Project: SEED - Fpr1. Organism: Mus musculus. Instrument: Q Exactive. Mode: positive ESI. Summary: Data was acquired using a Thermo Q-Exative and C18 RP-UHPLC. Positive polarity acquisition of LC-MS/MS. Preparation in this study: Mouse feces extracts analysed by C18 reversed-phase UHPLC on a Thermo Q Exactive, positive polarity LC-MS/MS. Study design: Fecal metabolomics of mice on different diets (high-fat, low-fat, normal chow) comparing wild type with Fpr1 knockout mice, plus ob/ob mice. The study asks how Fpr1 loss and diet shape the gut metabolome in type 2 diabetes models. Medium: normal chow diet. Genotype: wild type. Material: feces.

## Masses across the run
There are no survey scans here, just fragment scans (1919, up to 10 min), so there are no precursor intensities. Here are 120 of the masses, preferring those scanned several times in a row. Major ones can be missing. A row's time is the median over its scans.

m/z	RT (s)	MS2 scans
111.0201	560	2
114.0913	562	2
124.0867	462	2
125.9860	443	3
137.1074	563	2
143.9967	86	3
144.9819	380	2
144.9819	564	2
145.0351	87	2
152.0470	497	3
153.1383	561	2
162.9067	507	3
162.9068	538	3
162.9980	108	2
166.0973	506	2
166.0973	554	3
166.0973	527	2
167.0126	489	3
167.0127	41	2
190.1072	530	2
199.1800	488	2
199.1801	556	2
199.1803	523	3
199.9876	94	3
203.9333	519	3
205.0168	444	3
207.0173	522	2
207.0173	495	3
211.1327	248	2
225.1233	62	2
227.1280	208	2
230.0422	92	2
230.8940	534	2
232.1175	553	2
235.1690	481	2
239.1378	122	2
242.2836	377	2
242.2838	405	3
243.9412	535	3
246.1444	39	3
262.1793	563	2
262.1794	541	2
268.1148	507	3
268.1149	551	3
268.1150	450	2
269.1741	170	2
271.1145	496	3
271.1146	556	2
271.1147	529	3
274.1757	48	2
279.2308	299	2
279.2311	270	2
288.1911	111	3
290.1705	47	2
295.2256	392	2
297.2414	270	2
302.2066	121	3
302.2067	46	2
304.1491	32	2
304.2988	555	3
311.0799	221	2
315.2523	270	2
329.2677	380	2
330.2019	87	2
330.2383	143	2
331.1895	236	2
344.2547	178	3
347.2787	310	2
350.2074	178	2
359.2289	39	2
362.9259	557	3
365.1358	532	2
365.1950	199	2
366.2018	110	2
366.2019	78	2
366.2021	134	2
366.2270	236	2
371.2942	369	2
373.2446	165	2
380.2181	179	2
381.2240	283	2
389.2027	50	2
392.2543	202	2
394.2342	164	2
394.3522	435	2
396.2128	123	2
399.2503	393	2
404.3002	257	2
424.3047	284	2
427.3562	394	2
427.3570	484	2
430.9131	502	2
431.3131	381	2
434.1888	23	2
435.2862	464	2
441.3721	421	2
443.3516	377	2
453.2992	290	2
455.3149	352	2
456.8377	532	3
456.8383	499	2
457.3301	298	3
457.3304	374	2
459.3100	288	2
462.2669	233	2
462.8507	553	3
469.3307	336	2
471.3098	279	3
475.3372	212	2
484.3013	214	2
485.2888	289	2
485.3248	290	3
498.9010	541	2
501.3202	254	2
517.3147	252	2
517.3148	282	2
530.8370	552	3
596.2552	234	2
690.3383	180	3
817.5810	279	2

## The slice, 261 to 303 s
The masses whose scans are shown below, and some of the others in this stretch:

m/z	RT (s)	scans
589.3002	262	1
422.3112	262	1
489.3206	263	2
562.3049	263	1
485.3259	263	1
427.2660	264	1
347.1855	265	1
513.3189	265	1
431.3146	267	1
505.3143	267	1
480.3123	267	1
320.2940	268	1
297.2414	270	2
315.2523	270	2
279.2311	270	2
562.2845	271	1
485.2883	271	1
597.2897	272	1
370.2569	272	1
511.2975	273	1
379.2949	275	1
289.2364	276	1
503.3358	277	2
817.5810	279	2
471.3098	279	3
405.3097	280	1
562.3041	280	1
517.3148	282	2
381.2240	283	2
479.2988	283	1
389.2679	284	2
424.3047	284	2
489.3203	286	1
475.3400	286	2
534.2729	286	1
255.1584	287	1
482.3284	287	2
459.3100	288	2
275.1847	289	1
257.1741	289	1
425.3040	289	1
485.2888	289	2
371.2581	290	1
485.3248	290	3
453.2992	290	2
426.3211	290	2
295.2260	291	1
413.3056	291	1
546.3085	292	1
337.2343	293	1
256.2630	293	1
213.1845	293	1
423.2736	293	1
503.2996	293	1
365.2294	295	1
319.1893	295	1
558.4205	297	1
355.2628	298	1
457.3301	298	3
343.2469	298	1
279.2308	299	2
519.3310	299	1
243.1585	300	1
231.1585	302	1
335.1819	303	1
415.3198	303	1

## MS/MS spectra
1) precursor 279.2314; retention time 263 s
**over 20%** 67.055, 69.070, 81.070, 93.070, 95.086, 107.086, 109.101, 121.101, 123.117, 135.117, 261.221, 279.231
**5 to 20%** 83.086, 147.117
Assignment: Composition C18H31O2+; not identified further. Likely class: Fatty Acyls.
Peak assignments:
279.231 = C18H31O2+ precursor
261.221 = C18H29O+ loss of H2O
147.117 = C11H15+
135.117 = C10H15+
123.117 = C9H15+
121.101 = C9H13+
109.101 = C8H13+
107.086 = C8H11+
95.086 = C7H11+
93.070 = C7H9+
83.086 = C6H11+
81.070 = C6H9+
69.070 = C5H9+
67.055 = C5H7+

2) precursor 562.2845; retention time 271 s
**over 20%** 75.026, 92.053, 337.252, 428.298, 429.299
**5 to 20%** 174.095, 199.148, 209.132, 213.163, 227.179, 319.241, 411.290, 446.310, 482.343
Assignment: C27H48NO7S2+; most likely C27H47NO7S2 as [M+H]+. No structure assigned. Likely class: Steroids and steroid derivatives.
Structure candidates for C27H47NO7S2 [M+H]+, most likely first:
CSCCNC(=O)CCC(C)C1CCC2C3C(O)CC4CC(OS(=O)(=O)O)CCC4(C)C3CC(O)C12C (in silico), p=12%
CSCCNC(=O)CCC(C)C1CCC2C3C(OS(=O)(=O)O)CC4CC(O)CCC4(C)C3CC(O)C12C (in silico), p=4%
something else, p=84%
Peak assignments:
337.252 = C24H33O+
319.241 = C24H31+
227.179 = C17H23+
213.163 = C16H21+
209.132 = C16H17+
199.148 = C15H19+
174.095 = C8H16NOS+
92.053 = C3H10NS+
75.026 = C3H7S+

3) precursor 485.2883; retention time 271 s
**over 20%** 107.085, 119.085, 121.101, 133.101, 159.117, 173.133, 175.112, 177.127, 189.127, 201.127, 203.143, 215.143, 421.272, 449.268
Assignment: C29H41O6+; most likely C29H40O6 as [M+H]+. No structure assigned.
Peak assignments:
449.268 = C29H37O4+ loss of 2 H2O
421.272 = C28H37O3+ loss of CH2O2 + H2O
215.143 = C15H19O+
203.143 = C14H19O+
201.127 = C14H17O+
189.127 = C13H17O+
177.127 = C12H17O+
175.112 = C12H15O+
173.133 = C13H17+
159.117 = C12H15+
133.101 = C10H13+
121.101 = C9H13+
119.085 = C9H11+
107.085 = C8H11+

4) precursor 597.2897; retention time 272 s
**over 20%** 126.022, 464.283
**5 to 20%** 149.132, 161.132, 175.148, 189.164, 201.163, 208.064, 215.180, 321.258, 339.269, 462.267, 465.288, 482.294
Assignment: [M+NH4]+ of C26H45NO9S2; probably Taurochenodeoxycholic acid 3-sulfate, CC(CCC(=O)NCCS(=O)(=O)O)C1CCC2C3C(O)CC4CC(OS(=O)(=O)O)CCC4(C)C3CCC12C or a near isomer. Likely class: Steroids and steroid derivatives.
Structure candidates for C26H45NO9S2 [M+NH4]+, most likely first:
Taurochenodeoxycholic acid 3-sulfate, CC(CCC(=O)NCCS(=O)(=O)O)C1CCC2C3C(O)CC4CC(OS(=O)(=O)O)CCC4(C)C3CCC12C, p=24%
Taurochenodeoxycholic acid 7-sulfate, CC(CCC(=O)NCCS(=O)(=O)O)C1CCC2C3C(OS(=O)(=O)O)CC4CC(O)CCC4(C)C3CCC12C, p=12%
taurodeoxycholic acid 3-sulfate, CC(CCC(=O)NCCS(=O)(=O)O)C1CCC2C3CCC4CC(OS(=O)(=O)O)CCC4(C)C3CC(O)C12C, p=9%
something else, p=55%
Peak assignments:
482.294 = C23H48NO5S2+
464.283 = C22H42NO9+
339.269 = C24H35O+
215.180 = C16H23+
208.064 = C7H14NO4S+
201.163 = C15H21+
189.164 = C14H21+
175.148 = C13H19+
161.132 = C12H17+
149.132 = C11H17+
126.022 = C2H8NO3S+

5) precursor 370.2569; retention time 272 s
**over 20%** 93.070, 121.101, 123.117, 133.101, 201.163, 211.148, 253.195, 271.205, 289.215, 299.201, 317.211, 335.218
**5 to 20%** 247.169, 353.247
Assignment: Tentative composition C20H36NO5+.
Peak assignments:
317.211 = C20H29O3+ loss of 2 H2O + NH3
299.201 = C20H27O2+
289.215 = C19H29O2+
271.205 = C19H27O+
253.195 = C19H25+
201.163 = C15H21+
133.101 = C10H13+
123.117 = C9H15+
121.101 = C9H13+
93.070 = C7H9+

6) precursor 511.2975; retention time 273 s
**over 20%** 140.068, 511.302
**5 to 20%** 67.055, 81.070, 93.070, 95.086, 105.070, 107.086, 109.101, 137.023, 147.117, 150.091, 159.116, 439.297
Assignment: Small ions: 159.116 C12H15+, 147.117 C11H15+, 109.101 C8H13+, 107.086 C8H11+, 105.070 C8H9+, 95.086 C7H11+, 93.070 C7H9+, 81.070 C6H9+, 67.055 C5H7+. No formula scored well. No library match.

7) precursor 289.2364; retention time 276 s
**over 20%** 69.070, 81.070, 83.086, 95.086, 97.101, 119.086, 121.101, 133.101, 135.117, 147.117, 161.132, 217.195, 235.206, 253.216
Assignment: C16H33O4+; most likely C16H32O4 as [M+H]+. No structure assigned. Likely class: Fatty Acyls.
Structure candidates for C16H32O4 [M+H]+, most likely first:
10,16-dihydroxyhexadecanoic acid, O=C(O)CCCCCCCCC(O)CCCCCCO, p=13%
9,16-dihydroxy-palmitic acid, O=C(O)CCCCCCCC(O)CCCCCCCO, p=5%
11,16-dihydroxyhexadecanoic acid, O=C(O)CCCCCCCCCC(O)CCCCCO, p=3%
something else, p=79%
Peak assignments:
253.216 = C16H29O2+ loss of 2 H2O
235.206 = C16H27O+ loss of 3 H2O
217.195 = C16H25+
147.117 = C11H15+
135.117 = C10H15+
133.101 = C10H13+
121.101 = C9H13+
119.086 = C9H11+
97.101 = C7H13+
95.086 = C7H11+
83.086 = C6H11+
81.070 = C6H9+
69.070 = C5H9+

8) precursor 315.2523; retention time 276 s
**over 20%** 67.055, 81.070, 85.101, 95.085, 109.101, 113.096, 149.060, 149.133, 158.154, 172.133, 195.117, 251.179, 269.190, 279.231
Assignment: Composition C18H35O4+; not identified further.
Peak assignments:
279.231 = C18H31O2+ loss of 2 H2O
149.133 = C11H17+
113.096 = C7H13O+
109.101 = C8H13+
95.085 = C7H11+
85.101 = C6H13+
81.070 = C6H9+
67.055 = C5H7+

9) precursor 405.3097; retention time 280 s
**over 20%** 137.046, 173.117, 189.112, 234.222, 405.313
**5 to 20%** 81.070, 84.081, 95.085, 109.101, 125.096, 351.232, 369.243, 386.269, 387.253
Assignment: Small ions: 125.096 C8H13O+, 109.101 C8H13+, 95.085 C7H11+, 84.081 C5H10N+, 81.070 C6H9+. Possible markers: 84.081 (lysine or pipecolate immonium). No formula scored well. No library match.

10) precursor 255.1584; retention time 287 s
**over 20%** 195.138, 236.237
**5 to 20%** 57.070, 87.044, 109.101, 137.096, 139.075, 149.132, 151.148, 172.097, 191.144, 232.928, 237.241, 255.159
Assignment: C14H23O4+; most likely C14H22O4 as [M+H]+. No structure assigned.
Peak assignments:
255.159 = C14H23O4+ precursor
195.138 = C12H19O2+ loss of C2H4O2
191.144 = C13H19O+ loss of CH2O2 + H2O
151.148 = C11H19+
149.132 = C11H17+
139.075 = C8H11O2+
137.096 = C9H13O+
109.101 = C8H13+
87.044 = C4H7O2+
57.070 = C4H9+

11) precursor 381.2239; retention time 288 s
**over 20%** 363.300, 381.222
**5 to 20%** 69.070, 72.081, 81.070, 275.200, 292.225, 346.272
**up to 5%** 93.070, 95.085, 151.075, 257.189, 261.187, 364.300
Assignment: Tentative composition C19H34NaO6+. Another ion of the same compound would help confirm this.

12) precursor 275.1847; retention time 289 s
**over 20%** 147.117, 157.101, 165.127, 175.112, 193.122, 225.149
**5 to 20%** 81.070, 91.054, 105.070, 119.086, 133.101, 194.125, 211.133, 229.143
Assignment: C14H27O5+; most likely C14H26O5 as [M+H]+. No structure assigned. Likely class: Fatty Acyls.
Structure candidates for C14H26O5 [M+H]+, most likely first:
dimethyl 3-hydroxydodecanedioate, COC(=O)CCCCCCCCC(O)CC(=O)OC, p=18%
something else, p=82%
Peak assignments:
229.143 = C12H21O4+ loss of C2H6O
225.149 = C13H21O3+
211.133 = C12H19O3+
193.122 = C12H17O2+
175.112 = C12H15O+
165.127 = C11H17O+
157.101 = C12H13+
147.117 = C11H15+
133.101 = C10H13+
119.086 = C9H11+
105.070 = C8H9+
91.054 = C7H7+
81.070 = C6H9+

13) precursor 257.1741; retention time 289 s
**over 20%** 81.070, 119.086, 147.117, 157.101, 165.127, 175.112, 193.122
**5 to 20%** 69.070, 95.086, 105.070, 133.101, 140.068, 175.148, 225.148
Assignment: Elutes with scan 12, and the two masses fit one molecule, C14H26O5, as [M+H]+ there and [M+H-H2O]+ here. So this ion is probably C14H25O4+.
Structure candidates for C14H24O4 [M+H]+, most likely first:
dimethyl (E)-dodec-2-enedioate, COC(=O)C=CCCCCCCCCC(=O)OC, p=17%
dimethyl (E)-5,6-dimethyldec-5-enedioate, COC(=O)CCCC(C)=C(C)CCCC(=O)OC, p=5%
dimethyl 6-methylideneundecanedioate, C=C(CCCCC(=O)OC)CCCCC(=O)OC, p=3%
something else, p=75%
Peak assignments:
225.148 = C13H21O3+ loss of CH4O
193.122 = C12H17O2+
175.148 = C13H19+
175.112 = C12H15O+
165.127 = C11H17O+ loss of C3H8O3
157.101 = C12H13+
147.117 = C11H15+
133.101 = C10H13+
119.086 = C9H11+
105.070 = C8H9+
95.086 = C7H11+
81.070 = C6H9+
69.070 = C5H9+

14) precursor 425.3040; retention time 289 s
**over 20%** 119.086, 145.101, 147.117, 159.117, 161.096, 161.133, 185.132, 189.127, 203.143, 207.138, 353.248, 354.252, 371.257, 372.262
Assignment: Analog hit: 9-acetyl-17-hydroxy-10,14-dimethyl-20-oxahexacyclo[11.9.0.0<2,10>.0<4,9>.0<14, 19>.0<19,21>]docosane | CC(=O)C12CCCCC1CC1C3CC4OC45CC(O)CCC5(C)C3CCC12C | [M+H-H2O]+ | delta +56.0262 | +C3H4O. Ion formula C28H41O3+. The formula is firmer than the structure.
Peak assignments:
207.138 = C13H19O2+
203.143 = C14H19O+
189.127 = C13H17O+
185.132 = C14H17+
161.133 = C12H17+
161.096 = C11H13O+
159.117 = C12H15+
147.117 = C11H15+
145.101 = C11H13+
119.086 = C9H11+

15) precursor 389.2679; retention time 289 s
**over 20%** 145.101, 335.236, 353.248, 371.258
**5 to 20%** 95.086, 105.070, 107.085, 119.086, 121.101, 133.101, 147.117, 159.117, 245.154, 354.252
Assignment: C24H37O4+; most likely C24H40O6 as [M+H-2H2O]+. No structure assigned. Likely class: Steroids and steroid derivatives.
Structure candidates, most likely first:
3beta,7alpha,12alpha-Trihydroxychol-5-en-24-oic Acid, CC(CCC(=O)O)C1CCC2C3C(O)C=C4CC(O)CCC4(C)C3CC(O)C12C as [M+H-H2O]+, p=11%
CC(CCC(=O)O)C1CCC2C3C(O)C(O)C4CC(O)CCC4(C)C3CC(O)C12C as [M+H-2H2O]+, p=5%
CC(CCC(=O)O)C1CCC2C3C(=O)C(O)C4CC(O)CCC4(C)C3CCC12C as [M+H-H2O]+, p=4%
something else, p=80%
Peak assignments:
371.258 = C24H35O3+ loss of H2O
353.248 = C24H33O2+ loss of 2 H2O
335.236 = C24H31O+ loss of 3 H2O
245.154 = C16H21O2+
159.117 = C12H15+
147.117 = C11H15+
145.101 = C11H13+
133.101 = C10H13+
121.101 = C9H13+
119.086 = C9H11+
107.085 = C8H11+
105.070 = C8H9+
95.086 = C7H11+

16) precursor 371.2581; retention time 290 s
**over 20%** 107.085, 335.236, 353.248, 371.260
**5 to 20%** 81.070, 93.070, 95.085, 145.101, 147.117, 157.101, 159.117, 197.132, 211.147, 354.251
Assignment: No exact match. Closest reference: Muricholic acid, CC(CCC(=O)O)C1CCC2C3C(O)C(O)C4CC(O)CCC4(C)C3CCC12C ([M+H-2H2O]+ 373.2737), shifted by -2.0157 (-H2). Ion formula C24H35O3+. The formula is firmer than the structure.
Peak assignments:
371.260 = C24H35O3+ precursor
353.248 = C24H33O2+ loss of H2O
335.236 = C24H31O+ loss of 2 H2O
211.147 = C16H19+
197.132 = C15H17+
159.117 = C12H15+
157.101 = C12H13+
147.117 = C11H15+
145.101 = C11H13+
107.085 = C8H11+
95.085 = C7H11+
93.070 = C7H9+
81.070 = C6H9+

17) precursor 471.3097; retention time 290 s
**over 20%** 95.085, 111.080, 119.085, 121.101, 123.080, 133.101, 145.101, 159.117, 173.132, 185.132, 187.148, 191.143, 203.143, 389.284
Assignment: Composition C29H43O5+; not identified further.
Peak assignments:
389.284 = C28H37O+
203.143 = C14H19O+
191.143 = C13H19O+
187.148 = C14H19+
185.132 = C14H17+
173.132 = C13H17+
159.117 = C12H15+
145.101 = C11H13+
133.101 = C10H13+
123.080 = C8H11O+
121.101 = C9H13+
119.085 = C9H11+
111.080 = C7H11O+
95.085 = C7H11+

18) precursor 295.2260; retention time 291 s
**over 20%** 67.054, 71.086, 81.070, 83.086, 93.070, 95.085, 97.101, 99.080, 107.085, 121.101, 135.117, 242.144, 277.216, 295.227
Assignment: Composition C18H31O3+; not identified further. Likely class: Fatty Acyls.
Peak assignments:
295.227 = C18H31O3+ precursor
277.216 = C18H29O2+ loss of H2O
135.117 = C10H15+
121.101 = C9H13+
107.085 = C8H11+
99.080 = C6H11O+
97.101 = C7H13+
95.085 = C7H11+
93.070 = C7H9+
83.086 = C6H11+
81.070 = C6H9+
71.086 = C5H11+
67.054 = C5H7+

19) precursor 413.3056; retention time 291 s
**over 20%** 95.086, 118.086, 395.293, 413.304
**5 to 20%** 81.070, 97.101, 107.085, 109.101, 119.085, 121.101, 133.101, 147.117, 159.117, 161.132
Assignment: Composition C27H41O3+; not identified further. Likely class: Steroids and steroid derivatives.
Structure candidates for C27H40O3 [M+H]+, most likely first:
Calcipotriol, C=C1C(=CC=C2CCCC3(C)C2CCC3C(C)C=CC(O)C2CC2)CC(O)CC1O, p=10%
something else, p=90%
Peak assignments:
413.304 = C27H41O3+ precursor
395.293 = C27H39O2+ loss of H2O
161.132 = C12H17+
159.117 = C12H15+
147.117 = C11H15+
133.101 = C10H13+
121.101 = C9H13+
119.085 = C9H11+
109.101 = C8H13+
107.085 = C8H11+
97.101 = C7H13+
95.086 = C7H11+
81.070 = C6H9+

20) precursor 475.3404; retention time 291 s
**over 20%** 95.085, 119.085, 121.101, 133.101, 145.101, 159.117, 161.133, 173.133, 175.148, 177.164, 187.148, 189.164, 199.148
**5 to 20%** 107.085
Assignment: Level 3: related to the [M+H]+ ion of ilexgeninA, CC1CCC2(C(=O)O)CCC3(C)C(=CCC4C5(C)CCC(O)C(C)(C(=O)O)C5CCC43C)C2C1(C)O, with -CO (-27.9949 Da). That gives C29H46O5 ([M+H]+). The scaffold is a hypothesis.
Peak assignments:
199.148 = C15H19+
189.164 = C14H21+
187.148 = C14H19+
177.164 = C13H21+
175.148 = C13H19+
173.133 = C13H17+
161.133 = C12H17+
159.117 = C12H15+
145.101 = C11H13+
133.101 = C10H13+
121.101 = C9H13+
119.085 = C9H11+
107.085 = C8H11+
95.085 = C7H11+

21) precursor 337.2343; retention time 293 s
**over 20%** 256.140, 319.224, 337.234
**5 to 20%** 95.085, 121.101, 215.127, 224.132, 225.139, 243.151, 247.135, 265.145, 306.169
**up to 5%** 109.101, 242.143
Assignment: Composition C18H34NaO4+; not identified further.

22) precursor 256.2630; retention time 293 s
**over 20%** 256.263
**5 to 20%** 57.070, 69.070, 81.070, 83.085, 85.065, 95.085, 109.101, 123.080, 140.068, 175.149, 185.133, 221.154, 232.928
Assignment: Tentative composition C16H34NO+. May be an in-source fragment.
Peak assignments:
256.263 = C16H34NO+ precursor
109.101 = C8H13+
95.085 = C7H11+
85.065 = C5H9O+
83.085 = C6H11+
81.070 = C6H9+
69.070 = C5H9+
57.070 = C4H9+

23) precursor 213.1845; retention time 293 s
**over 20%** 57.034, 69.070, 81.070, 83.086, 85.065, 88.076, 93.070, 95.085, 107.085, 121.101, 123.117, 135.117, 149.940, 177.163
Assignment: C13H25O2+; most likely C13H24O2 as [M+H]+. No structure assigned.
Peak assignments:
177.163 = C13H21+ loss of 2 H2O
135.117 = C10H15+
123.117 = C9H15+ loss of C4H10O2
107.085 = C8H11+
95.085 = C7H11+
93.070 = C7H9+
85.065 = C5H9O+
83.086 = C6H11+
81.070 = C6H9+
69.070 = C5H9+
57.034 = C3H5O+

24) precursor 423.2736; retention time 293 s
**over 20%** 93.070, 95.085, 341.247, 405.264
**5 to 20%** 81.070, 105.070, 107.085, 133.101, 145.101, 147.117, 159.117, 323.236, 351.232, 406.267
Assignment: C24H39O6+; most likely C24H38O6 as [M+H]+. No structure assigned.
Peak assignments:
405.264 = C24H37O5+ loss of H2O
351.232 = C24H31O2+
341.247 = C23H33O2+
323.236 = C23H31O+
159.117 = C12H15+
147.117 = C11H15+
145.101 = C11H13+
133.101 = C10H13+
107.085 = C8H11+
105.070 = C8H9+
95.085 = C7H11+
93.070 = C7H9+
81.070 = C6H9+

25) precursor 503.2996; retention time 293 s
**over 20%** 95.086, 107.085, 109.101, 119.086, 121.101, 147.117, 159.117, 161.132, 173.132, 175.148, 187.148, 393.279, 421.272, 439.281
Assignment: C29H43O7+; most likely C29H42O7 as [M+H]+. No structure assigned.
Peak assignments:
421.272 = C28H37O3+
393.279 = C27H37O2+
187.148 = C14H19+
175.148 = C13H19+
173.132 = C13H17+
161.132 = C12H17+
159.117 = C12H15+
147.117 = C11H15+
121.101 = C9H13+
119.086 = C9H11+
109.101 = C8H13+
107.085 = C8H11+
95.086 = C7H11+

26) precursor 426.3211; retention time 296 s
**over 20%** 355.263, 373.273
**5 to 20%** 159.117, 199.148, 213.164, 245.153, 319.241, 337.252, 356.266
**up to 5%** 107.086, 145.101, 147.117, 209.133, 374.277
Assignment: C24H40O5, seen as [M+NH4]+. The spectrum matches cholic acid, CC(CCC(=O)O)C1CCC2C3C(O)CC4CC(O)CCC4(C)C3CC(O)C12C (MSI level 2). (Steroids and steroid derivatives).
Peak assignments:
373.273 = C24H37O3+ loss of 2 H2O + NH3
355.263 = C24H35O2+
337.252 = C24H33O+
213.164 = C16H21+
209.133 = C16H17+
199.148 = C15H19+
159.117 = C12H15+
147.117 = C11H15+
145.101 = C11H13+
107.086 = C8H11+

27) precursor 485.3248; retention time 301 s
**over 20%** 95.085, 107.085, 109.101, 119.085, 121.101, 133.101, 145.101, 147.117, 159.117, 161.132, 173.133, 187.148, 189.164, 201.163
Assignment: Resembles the [M+H-H2O]+ spectrum of Asiatic Acid (CC1CCC2(C(=O)O)CCC3(C)C(=CCC4C5(C)CC(O)C(O)C(C)(CO)C5CCC43C)C2C1C, m/z 471.3469); the precursor differs by +O -H2. Ion formula C30H45O5+. Probably CH2 oxidized to a carbonyl; the site is not known. The scaffold is a hypothesis.
Peak assignments:
201.163 = C15H21+
189.164 = C14H21+
187.148 = C14H19+
173.133 = C13H17+
161.132 = C12H17+
159.117 = C12H15+
147.117 = C11H15+
145.101 = C11H13+
133.101 = C10H13+
121.101 = C9H13+
119.085 = C9H11+
109.101 = C8H13+
107.085 = C8H11+
95.085 = C7H11+

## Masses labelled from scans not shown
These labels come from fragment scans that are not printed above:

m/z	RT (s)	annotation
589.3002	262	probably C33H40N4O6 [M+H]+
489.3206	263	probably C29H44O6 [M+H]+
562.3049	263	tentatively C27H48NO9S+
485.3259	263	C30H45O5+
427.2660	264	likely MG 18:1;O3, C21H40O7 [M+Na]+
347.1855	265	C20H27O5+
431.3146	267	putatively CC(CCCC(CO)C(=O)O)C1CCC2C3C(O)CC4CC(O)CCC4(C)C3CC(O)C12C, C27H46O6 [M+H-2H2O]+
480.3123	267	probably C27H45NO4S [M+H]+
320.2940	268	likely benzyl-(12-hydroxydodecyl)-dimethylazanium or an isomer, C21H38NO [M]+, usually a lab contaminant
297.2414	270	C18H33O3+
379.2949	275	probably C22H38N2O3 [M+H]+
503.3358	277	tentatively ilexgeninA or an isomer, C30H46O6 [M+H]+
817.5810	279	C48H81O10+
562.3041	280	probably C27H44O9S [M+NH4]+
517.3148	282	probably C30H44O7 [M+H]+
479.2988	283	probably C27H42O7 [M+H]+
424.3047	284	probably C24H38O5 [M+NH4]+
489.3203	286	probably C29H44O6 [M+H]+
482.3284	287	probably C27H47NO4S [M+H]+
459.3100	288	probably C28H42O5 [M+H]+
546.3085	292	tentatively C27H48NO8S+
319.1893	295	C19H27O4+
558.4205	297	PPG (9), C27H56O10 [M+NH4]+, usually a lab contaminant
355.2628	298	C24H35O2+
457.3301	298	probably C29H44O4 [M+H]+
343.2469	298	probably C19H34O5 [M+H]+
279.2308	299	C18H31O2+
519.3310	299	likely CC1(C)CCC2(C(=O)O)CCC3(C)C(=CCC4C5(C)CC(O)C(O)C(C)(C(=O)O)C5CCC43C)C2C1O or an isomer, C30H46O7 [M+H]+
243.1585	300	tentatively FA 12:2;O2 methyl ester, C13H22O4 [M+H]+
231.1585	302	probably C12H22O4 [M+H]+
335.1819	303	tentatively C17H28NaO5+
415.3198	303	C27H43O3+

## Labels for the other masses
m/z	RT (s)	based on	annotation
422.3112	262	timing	probably [M+NH4]+ of the molecule that gives 427.2660 (likely MG 18:1;O3)
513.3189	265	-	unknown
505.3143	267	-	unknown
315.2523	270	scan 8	C18H35O4+
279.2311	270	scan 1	C18H31O2+
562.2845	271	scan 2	probably C27H47NO7S2 [M+H]+
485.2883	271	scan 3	probably C29H40O6 [M+H]+
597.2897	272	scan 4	likely Taurochenodeoxycholic acid 3-sulfate or an isomer, C26H45NO9S2 [M+NH4]+
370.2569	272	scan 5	tentatively C20H36NO5+
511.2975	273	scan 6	unknown
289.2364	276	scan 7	probably C16H32O4 [M+H]+
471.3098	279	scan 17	C29H43O5+
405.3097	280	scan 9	unknown
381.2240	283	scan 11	tentatively C19H34NaO6+
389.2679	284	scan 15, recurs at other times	probably C24H40O6 [M+H-2H2O]+ (perhaps background, or a peak's tail)
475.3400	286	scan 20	probably C29H46O5 [M+H]+
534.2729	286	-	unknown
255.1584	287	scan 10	probably C14H22O4 [M+H]+
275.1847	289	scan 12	probably C14H26O5 [M+H]+
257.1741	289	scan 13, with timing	probably [M+H-H2O]+ of the molecule that gives 275.1847 (C14H26O5)
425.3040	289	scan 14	C28H41O3+
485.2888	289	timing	probably [M+H-H2O]+ of the molecule that gives 503.2996 (C29H42O7)
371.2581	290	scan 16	C24H35O3+
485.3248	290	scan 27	C30H45O5+
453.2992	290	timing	probably [M+H-2H2O]+ of the molecule that gives 489.3203 (C29H44O6)
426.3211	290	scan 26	putatively cholic acid, C24H40O5 [M+NH4]+
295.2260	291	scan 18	C18H31O3+
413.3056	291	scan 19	C27H41O3+
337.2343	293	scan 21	probably C18H34NaO4+
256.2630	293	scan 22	tentatively C16H34NO+
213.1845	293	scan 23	probably C13H24O2 [M+H]+
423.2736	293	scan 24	probably C24H38O6 [M+H]+
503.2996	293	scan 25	probably C29H42O7 [M+H]+
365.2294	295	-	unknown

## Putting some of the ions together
- At 264 s, 2 masses probably come from one molecule, likely MG 18:1;O3 (C21H40O7): 427.2660 [M+Na]+ and 422.3112 [M+NH4]+.
- At 286 s, 2 masses probably come from one molecule, C29H44O6: 489.3203 [M+H]+ and 453.2992 [M+H-2H2O]+.
- At 289 s, 2 masses probably come from one molecule, C14H26O5: 275.1847 [M+H]+ and 257.1741 [M+H-H2O]+.
- At 293 s, 2 masses probably come from one molecule, C29H42O7: 503.2996 [M+H]+ and 485.2888 [M+H-H2O]+.